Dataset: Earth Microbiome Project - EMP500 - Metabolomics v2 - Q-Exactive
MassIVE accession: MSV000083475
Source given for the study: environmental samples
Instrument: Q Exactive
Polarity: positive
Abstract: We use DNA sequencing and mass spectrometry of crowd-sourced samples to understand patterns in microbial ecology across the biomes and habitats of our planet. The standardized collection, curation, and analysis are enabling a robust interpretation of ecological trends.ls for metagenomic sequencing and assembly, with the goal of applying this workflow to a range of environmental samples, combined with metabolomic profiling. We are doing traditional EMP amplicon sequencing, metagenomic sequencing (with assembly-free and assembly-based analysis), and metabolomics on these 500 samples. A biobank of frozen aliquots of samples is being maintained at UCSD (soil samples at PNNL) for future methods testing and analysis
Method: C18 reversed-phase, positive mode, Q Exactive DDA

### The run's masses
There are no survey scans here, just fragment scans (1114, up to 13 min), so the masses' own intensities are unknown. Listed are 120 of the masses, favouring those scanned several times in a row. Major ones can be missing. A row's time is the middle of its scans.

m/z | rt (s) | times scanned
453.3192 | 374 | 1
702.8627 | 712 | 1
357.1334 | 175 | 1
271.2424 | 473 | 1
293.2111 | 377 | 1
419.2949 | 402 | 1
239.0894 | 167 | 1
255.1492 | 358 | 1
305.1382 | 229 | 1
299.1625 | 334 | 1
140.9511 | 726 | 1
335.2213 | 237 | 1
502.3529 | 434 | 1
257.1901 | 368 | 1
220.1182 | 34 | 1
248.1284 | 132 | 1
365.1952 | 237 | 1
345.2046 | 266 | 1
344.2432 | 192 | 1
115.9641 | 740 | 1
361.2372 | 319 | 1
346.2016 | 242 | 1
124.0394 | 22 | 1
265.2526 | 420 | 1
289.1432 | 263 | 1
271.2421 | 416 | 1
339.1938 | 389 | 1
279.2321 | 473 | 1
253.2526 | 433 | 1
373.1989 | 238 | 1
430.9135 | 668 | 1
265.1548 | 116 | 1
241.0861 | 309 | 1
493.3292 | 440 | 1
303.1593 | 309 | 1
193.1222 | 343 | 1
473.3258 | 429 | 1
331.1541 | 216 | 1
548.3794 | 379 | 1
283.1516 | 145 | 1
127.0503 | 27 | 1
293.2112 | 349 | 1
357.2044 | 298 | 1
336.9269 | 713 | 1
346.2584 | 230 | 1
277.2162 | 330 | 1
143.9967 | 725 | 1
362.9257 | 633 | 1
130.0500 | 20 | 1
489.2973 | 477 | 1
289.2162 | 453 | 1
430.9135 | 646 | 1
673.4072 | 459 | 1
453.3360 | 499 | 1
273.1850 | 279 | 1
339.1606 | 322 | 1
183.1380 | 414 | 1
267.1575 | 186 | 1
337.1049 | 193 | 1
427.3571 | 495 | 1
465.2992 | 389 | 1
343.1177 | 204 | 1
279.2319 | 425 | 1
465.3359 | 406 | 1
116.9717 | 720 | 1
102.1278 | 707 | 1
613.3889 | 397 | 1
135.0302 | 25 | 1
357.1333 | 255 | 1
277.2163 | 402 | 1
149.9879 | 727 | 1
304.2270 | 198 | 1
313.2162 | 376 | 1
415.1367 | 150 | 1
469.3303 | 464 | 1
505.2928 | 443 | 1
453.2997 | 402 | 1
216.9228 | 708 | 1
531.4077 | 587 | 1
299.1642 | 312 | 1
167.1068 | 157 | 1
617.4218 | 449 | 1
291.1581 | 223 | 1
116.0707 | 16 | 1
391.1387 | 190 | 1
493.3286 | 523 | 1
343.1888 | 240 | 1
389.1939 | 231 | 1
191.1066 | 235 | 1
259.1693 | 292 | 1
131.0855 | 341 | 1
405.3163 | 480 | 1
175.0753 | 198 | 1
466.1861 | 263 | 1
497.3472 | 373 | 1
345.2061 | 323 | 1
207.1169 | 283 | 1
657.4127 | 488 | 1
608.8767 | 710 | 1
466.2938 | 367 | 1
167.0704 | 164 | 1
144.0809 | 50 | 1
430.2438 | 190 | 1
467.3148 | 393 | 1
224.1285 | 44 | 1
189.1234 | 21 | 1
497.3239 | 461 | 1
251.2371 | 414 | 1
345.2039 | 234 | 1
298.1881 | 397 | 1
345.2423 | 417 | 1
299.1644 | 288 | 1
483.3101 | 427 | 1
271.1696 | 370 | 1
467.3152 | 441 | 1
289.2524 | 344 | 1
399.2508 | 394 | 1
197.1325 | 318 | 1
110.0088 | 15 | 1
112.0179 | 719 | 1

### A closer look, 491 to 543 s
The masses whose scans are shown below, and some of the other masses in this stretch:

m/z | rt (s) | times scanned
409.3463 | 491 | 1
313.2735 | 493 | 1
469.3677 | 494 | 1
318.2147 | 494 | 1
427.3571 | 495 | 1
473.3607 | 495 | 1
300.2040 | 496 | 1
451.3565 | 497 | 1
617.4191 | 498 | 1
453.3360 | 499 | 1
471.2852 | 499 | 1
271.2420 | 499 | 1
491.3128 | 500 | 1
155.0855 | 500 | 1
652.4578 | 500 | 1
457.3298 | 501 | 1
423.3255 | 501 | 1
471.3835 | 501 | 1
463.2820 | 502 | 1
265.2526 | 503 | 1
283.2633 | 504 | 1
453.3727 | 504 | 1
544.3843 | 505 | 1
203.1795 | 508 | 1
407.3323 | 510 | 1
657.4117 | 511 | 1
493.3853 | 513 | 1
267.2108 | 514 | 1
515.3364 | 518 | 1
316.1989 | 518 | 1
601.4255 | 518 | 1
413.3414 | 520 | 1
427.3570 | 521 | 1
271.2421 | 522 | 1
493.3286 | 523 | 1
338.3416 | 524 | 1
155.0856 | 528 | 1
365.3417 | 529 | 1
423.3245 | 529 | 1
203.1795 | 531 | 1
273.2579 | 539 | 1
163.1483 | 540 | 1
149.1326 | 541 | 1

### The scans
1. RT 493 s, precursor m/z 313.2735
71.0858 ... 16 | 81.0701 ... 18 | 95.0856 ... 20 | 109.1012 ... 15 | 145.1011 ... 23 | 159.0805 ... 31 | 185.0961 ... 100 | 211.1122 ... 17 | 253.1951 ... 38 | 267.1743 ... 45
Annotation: Best ion formula, uncertain: C19H37O3+.

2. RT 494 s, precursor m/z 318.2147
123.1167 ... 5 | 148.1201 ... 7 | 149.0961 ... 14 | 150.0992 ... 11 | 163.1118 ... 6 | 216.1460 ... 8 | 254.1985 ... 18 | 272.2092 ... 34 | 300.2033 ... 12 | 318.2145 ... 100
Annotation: Best ion formula, uncertain: C20H29O3+. The selected precursor is its M+1 isotope peak.

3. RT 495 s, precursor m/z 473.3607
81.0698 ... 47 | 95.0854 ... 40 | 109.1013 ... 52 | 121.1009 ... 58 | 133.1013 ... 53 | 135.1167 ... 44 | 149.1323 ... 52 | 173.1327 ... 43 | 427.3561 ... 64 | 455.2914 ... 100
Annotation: Mass differences fit CH2O2 to 427.3561. Fragments with one fitting formula: 149.1323 C11H17+, 109.1013 C8H13+, 95.0854 C7H11+, 81.0698 C6H9+.

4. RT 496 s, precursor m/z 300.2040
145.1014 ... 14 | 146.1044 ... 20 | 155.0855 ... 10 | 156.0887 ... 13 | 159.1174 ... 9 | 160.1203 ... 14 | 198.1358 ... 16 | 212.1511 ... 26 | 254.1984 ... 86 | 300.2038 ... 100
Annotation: Composition C20H27O2+; not identified further. The selected precursor is its M+1 isotope peak.

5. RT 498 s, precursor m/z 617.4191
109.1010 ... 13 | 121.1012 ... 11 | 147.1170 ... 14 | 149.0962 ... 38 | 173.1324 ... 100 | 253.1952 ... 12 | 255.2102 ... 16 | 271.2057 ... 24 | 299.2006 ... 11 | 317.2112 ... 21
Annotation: Best ion formula, uncertain: C40H57O5+.
Peaks:
  109.1010 C8H13+
  149.0962 C10H13O+
  253.1952 C19H25+
  255.2102 C19H27+
  271.2057 C19H27O+
  299.2006 C20H27O2+
  317.2112 C20H29O3+

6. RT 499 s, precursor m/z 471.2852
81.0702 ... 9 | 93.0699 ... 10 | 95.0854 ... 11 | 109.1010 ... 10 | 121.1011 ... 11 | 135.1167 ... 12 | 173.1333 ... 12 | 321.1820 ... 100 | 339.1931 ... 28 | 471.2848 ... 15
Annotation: Fragments with one fitting formula: 109.1010 C8H13+, 95.0854 C7H11+, 93.0699 C7H9+, 81.0702 C6H9+.

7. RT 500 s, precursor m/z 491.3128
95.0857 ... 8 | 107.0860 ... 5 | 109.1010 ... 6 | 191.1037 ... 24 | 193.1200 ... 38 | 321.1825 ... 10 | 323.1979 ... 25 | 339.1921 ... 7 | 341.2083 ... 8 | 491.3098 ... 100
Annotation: Fragments with one fitting formula: 109.1010 C8H13+, 107.0860 C8H11+, 95.0857 C7H11+.

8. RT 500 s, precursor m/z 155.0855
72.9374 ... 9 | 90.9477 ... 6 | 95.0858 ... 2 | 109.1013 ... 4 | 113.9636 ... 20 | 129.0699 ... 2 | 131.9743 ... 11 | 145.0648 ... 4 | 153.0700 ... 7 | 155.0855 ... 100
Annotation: Best ion formula, uncertain: C12H11+. May be an in-source fragment.

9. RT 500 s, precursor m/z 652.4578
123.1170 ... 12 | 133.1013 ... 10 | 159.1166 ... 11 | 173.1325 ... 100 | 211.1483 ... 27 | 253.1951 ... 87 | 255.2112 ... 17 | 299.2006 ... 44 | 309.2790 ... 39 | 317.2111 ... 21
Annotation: C40H62NO6+; most likely C40H58O6 as [M+NH4]+. No structure assigned.
Peaks:
  123.1170 C9H15+
  211.1483 C16H19+
  253.1951 C19H25+
  255.2112 C19H27+
  299.2006 C20H27O2+
  309.2790 C20H37O2+
  317.2111 C20H29O3+

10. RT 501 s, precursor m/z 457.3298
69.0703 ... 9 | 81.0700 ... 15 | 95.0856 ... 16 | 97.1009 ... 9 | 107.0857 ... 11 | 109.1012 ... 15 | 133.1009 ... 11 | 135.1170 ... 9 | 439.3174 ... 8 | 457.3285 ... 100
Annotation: Fragments with one fitting formula: 109.1012 C8H13+, 107.0857 C8H11+, 97.1009 C7H13+, 95.0856 C7H11+, 81.0700 C6H9+, 69.0703 C5H9+.

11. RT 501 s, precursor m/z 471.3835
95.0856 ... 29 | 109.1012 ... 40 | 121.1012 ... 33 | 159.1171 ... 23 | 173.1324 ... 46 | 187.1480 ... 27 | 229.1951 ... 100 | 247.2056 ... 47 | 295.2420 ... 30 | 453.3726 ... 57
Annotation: C31H51O3+; most likely C31H50O3 as [M+H]+. No structure assigned. Class: Prenol lipids.
Peaks:
  95.0856 C7H11+
  109.1012 C8H13+
  187.1480 C14H19+
  229.1951 C17H25+
  247.2056 C17H27O+
  295.2420 C22H31+ (loss of C9H20O3)
  453.3726 C31H49O2+ (loss of H2O)
Structure candidates for C31H50O3 [M+H]+, most likely first:
  Eburicoic acid, C=C(CCC(C(=O)O)C1CCC2(C)C3=C(CCC12C)C1(C)CCC(O)C(C)(C)C1CC3)C(C)C: 0.31
  COC(=O)C(CCC=C(C)C)C1CCC2(C)C3=C(CCC12C)C1(C)CCC(O)C(C)(C)C1CC3: 0.15
  C=C(CCC(OC=O)C1CCC2(C)C3=C(CCC12C)C1(C)CCC(O)C(C)(C)C1CC3)C(C)C: 0.05
  other: 0.49

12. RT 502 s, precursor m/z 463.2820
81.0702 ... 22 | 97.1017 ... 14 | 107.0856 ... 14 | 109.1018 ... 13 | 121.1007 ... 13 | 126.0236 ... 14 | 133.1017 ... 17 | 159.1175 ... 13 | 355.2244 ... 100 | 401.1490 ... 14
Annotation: Best ion formula, uncertain: C28H40NaO4+.
Peaks:
  81.0702 C6H9+
  97.1017 C7H13+
  107.0856 C8H11+
  109.1018 C8H13+
  355.2244 C21H32NaO3+ (loss of C7H8O)
Structure candidates for C28H40O4 [M+Na]+, most likely first:
  Jiangxienone, CC(C)C(C)C=CC(C)C1CCC2C(=CC(=O)OC3(C)CCC=CC3=O)C(=O)CCC21C: 0.39
  other: 0.61

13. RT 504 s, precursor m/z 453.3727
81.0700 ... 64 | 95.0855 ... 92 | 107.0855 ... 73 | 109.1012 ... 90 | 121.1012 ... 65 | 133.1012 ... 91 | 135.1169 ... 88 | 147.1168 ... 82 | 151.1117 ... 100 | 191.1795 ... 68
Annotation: Appears at about the same time as scan 11, and together they fit one molecule, C31H50O3, as [M+H]+ there and [M+H-H2O]+ here. So this ion is probably C31H49O2+.
Peaks:
  81.0700 C6H9+
  95.0855 C7H11+
  107.0855 C8H11+
  109.1012 C8H13+
  151.1117 C10H15O+
  191.1795 C14H23+

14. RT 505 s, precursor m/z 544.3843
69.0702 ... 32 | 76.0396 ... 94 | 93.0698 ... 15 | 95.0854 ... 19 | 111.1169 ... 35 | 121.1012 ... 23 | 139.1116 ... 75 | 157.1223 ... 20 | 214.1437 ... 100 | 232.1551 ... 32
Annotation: C29H54NO8+; most likely C29H53NO8 as [M+H]+. No structure assigned. Class: Carboxylic acids and derivatives.
Peaks:
  69.0702 C5H9+
  76.0396 C2H6NO2+
  93.0698 C7H9+
  95.0854 C7H11+
  111.1169 C8H15+
  139.1116 C9H15O+
  157.1223 C9H17O2+
  214.1437 C11H20NO3+
  232.1551 C11H22NO4+

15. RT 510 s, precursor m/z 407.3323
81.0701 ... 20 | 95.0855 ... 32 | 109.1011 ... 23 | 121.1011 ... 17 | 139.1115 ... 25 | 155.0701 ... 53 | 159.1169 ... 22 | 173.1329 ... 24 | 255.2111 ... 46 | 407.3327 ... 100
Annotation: Fragments with one fitting formula: 155.0701 C8H11O3+, 139.1115 C9H15O+, 109.1011 C8H13+, 95.0855 C7H11+, 81.0701 C6H9+.

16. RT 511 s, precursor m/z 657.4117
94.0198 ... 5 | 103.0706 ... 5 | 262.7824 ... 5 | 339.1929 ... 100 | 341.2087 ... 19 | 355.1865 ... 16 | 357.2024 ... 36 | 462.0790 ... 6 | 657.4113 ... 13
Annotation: Best ion formula, uncertain: C40H58NaO6+. A better scan would help confirm this.
Peaks:
  339.1929 C20H28NaO3+
  341.2087 C20H30NaO3+
  657.4113 C40H58NaO6+ precursor

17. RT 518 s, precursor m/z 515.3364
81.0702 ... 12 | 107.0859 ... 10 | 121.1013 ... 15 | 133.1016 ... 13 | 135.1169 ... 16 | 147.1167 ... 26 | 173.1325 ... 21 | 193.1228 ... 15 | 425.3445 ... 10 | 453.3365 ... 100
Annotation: Ranked ion formulas (unconfirmed): C31H47O6+, score 0.74. If C31H47O6+: fragments: 453.3365 C30H45O3+, 193.1228 C12H17O2+, 107.0859 C8H11+, 81.0702 C6H9+.

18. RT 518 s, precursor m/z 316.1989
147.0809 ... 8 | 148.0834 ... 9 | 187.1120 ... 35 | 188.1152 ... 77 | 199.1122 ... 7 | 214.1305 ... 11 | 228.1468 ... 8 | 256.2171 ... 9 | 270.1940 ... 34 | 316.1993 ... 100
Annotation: Composition C20H27O3+; not identified further. The selected precursor is its M+1 isotope peak.

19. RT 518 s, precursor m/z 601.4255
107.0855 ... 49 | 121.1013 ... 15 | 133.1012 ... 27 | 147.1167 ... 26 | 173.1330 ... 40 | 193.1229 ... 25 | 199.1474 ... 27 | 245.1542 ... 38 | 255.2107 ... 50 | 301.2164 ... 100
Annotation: Composition C40H57O4+; not identified further.
Peaks:
  107.0855 C8H11+
  193.1229 C12H17O2+
  199.1474 C15H19+
  245.1542 C16H21O2+
  255.2107 C19H27+
  301.2164 C20H29O2+

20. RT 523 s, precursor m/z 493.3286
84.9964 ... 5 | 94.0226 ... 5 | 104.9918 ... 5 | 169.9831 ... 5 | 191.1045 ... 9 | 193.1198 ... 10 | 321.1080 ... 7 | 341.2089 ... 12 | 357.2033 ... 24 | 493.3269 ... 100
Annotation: Best ion formula, uncertain: C30H46NaO4+.
Peaks:
  191.1045 C10H16NaO2+
  193.1198 C10H18NaO2+
  341.2089 C20H30NaO3+ (loss of C10H16O)
  357.2033 C20H30NaO4+ (loss of C10H16)
  493.3269 C30H46NaO4+ precursor

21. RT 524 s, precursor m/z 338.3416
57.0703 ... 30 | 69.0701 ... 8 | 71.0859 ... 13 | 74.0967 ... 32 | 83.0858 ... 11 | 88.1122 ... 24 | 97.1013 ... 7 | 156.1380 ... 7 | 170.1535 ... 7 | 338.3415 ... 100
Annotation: C22H44NO+; most likely C22H43NO as [M+H]+. No structure assigned.
Peaks:
  57.0703 C4H9+
  69.0701 C5H9+
  71.0859 C5H11+
  74.0967 C4H12N+
  83.0858 C6H11+
  88.1122 C5H14N+
  97.1013 C7H13+
  156.1380 C9H18NO+ (loss of C13H26)
  170.1535 C10H20NO+ (loss of C12H24)
  338.3415 C22H44NO+ precursor

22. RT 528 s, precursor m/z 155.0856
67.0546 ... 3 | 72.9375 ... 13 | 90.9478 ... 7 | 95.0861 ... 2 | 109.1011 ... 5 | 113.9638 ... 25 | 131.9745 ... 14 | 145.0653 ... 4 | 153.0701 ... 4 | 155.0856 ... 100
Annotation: Composition C12H11+; not identified further. May be an in-source fragment.

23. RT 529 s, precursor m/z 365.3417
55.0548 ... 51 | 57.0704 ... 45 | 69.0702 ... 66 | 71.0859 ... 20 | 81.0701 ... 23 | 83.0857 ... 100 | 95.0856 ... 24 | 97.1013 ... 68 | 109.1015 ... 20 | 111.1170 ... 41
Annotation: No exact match. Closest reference: FA 22:1 ([M+H]+ 339.3258), shifted by +26.0157 (+C2H2). Likely C24H44O2, observed as [M+H]+. Reads as C2H2 more (two carbons and a double bond). The link is tentative.
Peaks:
  55.0548 C4H7+
  57.0704 C4H9+
  69.0702 C5H9+
  71.0859 C5H11+
  81.0701 C6H9+
  83.0857 C6H11+
  95.0856 C7H11+
  97.1013 C7H13+
  109.1015 C8H13+
  111.1170 C8H15+

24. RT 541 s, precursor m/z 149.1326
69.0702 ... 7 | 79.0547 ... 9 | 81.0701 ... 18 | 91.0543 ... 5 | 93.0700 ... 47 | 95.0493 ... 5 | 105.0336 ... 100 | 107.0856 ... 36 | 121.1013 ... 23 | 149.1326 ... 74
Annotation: Composition C11H17+; not identified further.
Peaks:
  69.0702 C5H9+ (loss of C6H8)
  79.0547 C6H7+ (loss of C5H10)
  81.0701 C6H9+ (loss of C5H8)
  91.0543 C7H7+ (loss of C4H10)
  93.0700 C7H9+ (loss of C4H8)
  107.0856 C8H11+ (loss of C3H6)
  149.1326 C11H17+ precursor

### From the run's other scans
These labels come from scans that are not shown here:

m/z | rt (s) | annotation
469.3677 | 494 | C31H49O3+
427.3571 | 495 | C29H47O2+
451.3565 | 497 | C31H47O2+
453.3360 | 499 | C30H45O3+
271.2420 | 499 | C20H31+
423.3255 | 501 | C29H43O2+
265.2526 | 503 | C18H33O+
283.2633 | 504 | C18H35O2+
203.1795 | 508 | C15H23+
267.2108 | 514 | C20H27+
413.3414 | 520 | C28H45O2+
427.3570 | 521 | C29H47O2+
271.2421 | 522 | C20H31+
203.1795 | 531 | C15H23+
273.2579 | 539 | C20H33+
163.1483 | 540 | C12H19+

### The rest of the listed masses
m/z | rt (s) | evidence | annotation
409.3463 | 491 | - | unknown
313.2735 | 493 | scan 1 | tentatively C19H37O3+
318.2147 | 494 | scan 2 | perhaps an isotope peak of C20H29O3+
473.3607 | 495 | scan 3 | unknown
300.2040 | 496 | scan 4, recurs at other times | perhaps an isotope peak of C20H27O2+ (perhaps background, or a peak's tail)
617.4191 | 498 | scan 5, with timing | probably [M+H-H2O]+ of the molecule that gives 652.4578 (C40H58O6)
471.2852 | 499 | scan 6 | unknown
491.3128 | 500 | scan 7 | unknown
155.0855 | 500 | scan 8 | tentatively C12H11+
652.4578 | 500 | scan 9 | probably C40H58O6 [M+NH4]+
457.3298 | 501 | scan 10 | unknown
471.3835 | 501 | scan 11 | probably C31H50O3 [M+H]+
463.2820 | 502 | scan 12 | tentatively C28H40NaO4+
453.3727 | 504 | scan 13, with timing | probably [M+H-H2O]+ of the molecule that gives 471.3835 (C31H50O3)
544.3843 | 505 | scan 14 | probably C29H53NO8 [M+H]+
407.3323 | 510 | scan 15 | unknown
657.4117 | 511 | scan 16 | tentatively C40H58NaO6+
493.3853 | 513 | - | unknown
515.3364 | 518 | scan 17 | unknown
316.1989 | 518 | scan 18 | perhaps an isotope peak of C20H27O3+
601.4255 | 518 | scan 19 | C40H57O4+
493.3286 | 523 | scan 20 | tentatively C30H46NaO4+
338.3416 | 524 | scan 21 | probably C22H43NO [M+H]+
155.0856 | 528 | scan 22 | probably C12H11+
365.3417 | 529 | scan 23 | probably C24H44O2 [M+H]+
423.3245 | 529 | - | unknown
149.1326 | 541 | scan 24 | C11H17+

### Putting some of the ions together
- At 500 s, 2 masses probably come from one molecule, C40H58O6: 652.4578 [M+NH4]+ and 617.4191 [M+H-H2O]+.
- At 501 s, 2 masses probably come from one molecule, C31H50O3: 471.3835 [M+H]+ and 453.3727 [M+H-H2O]+.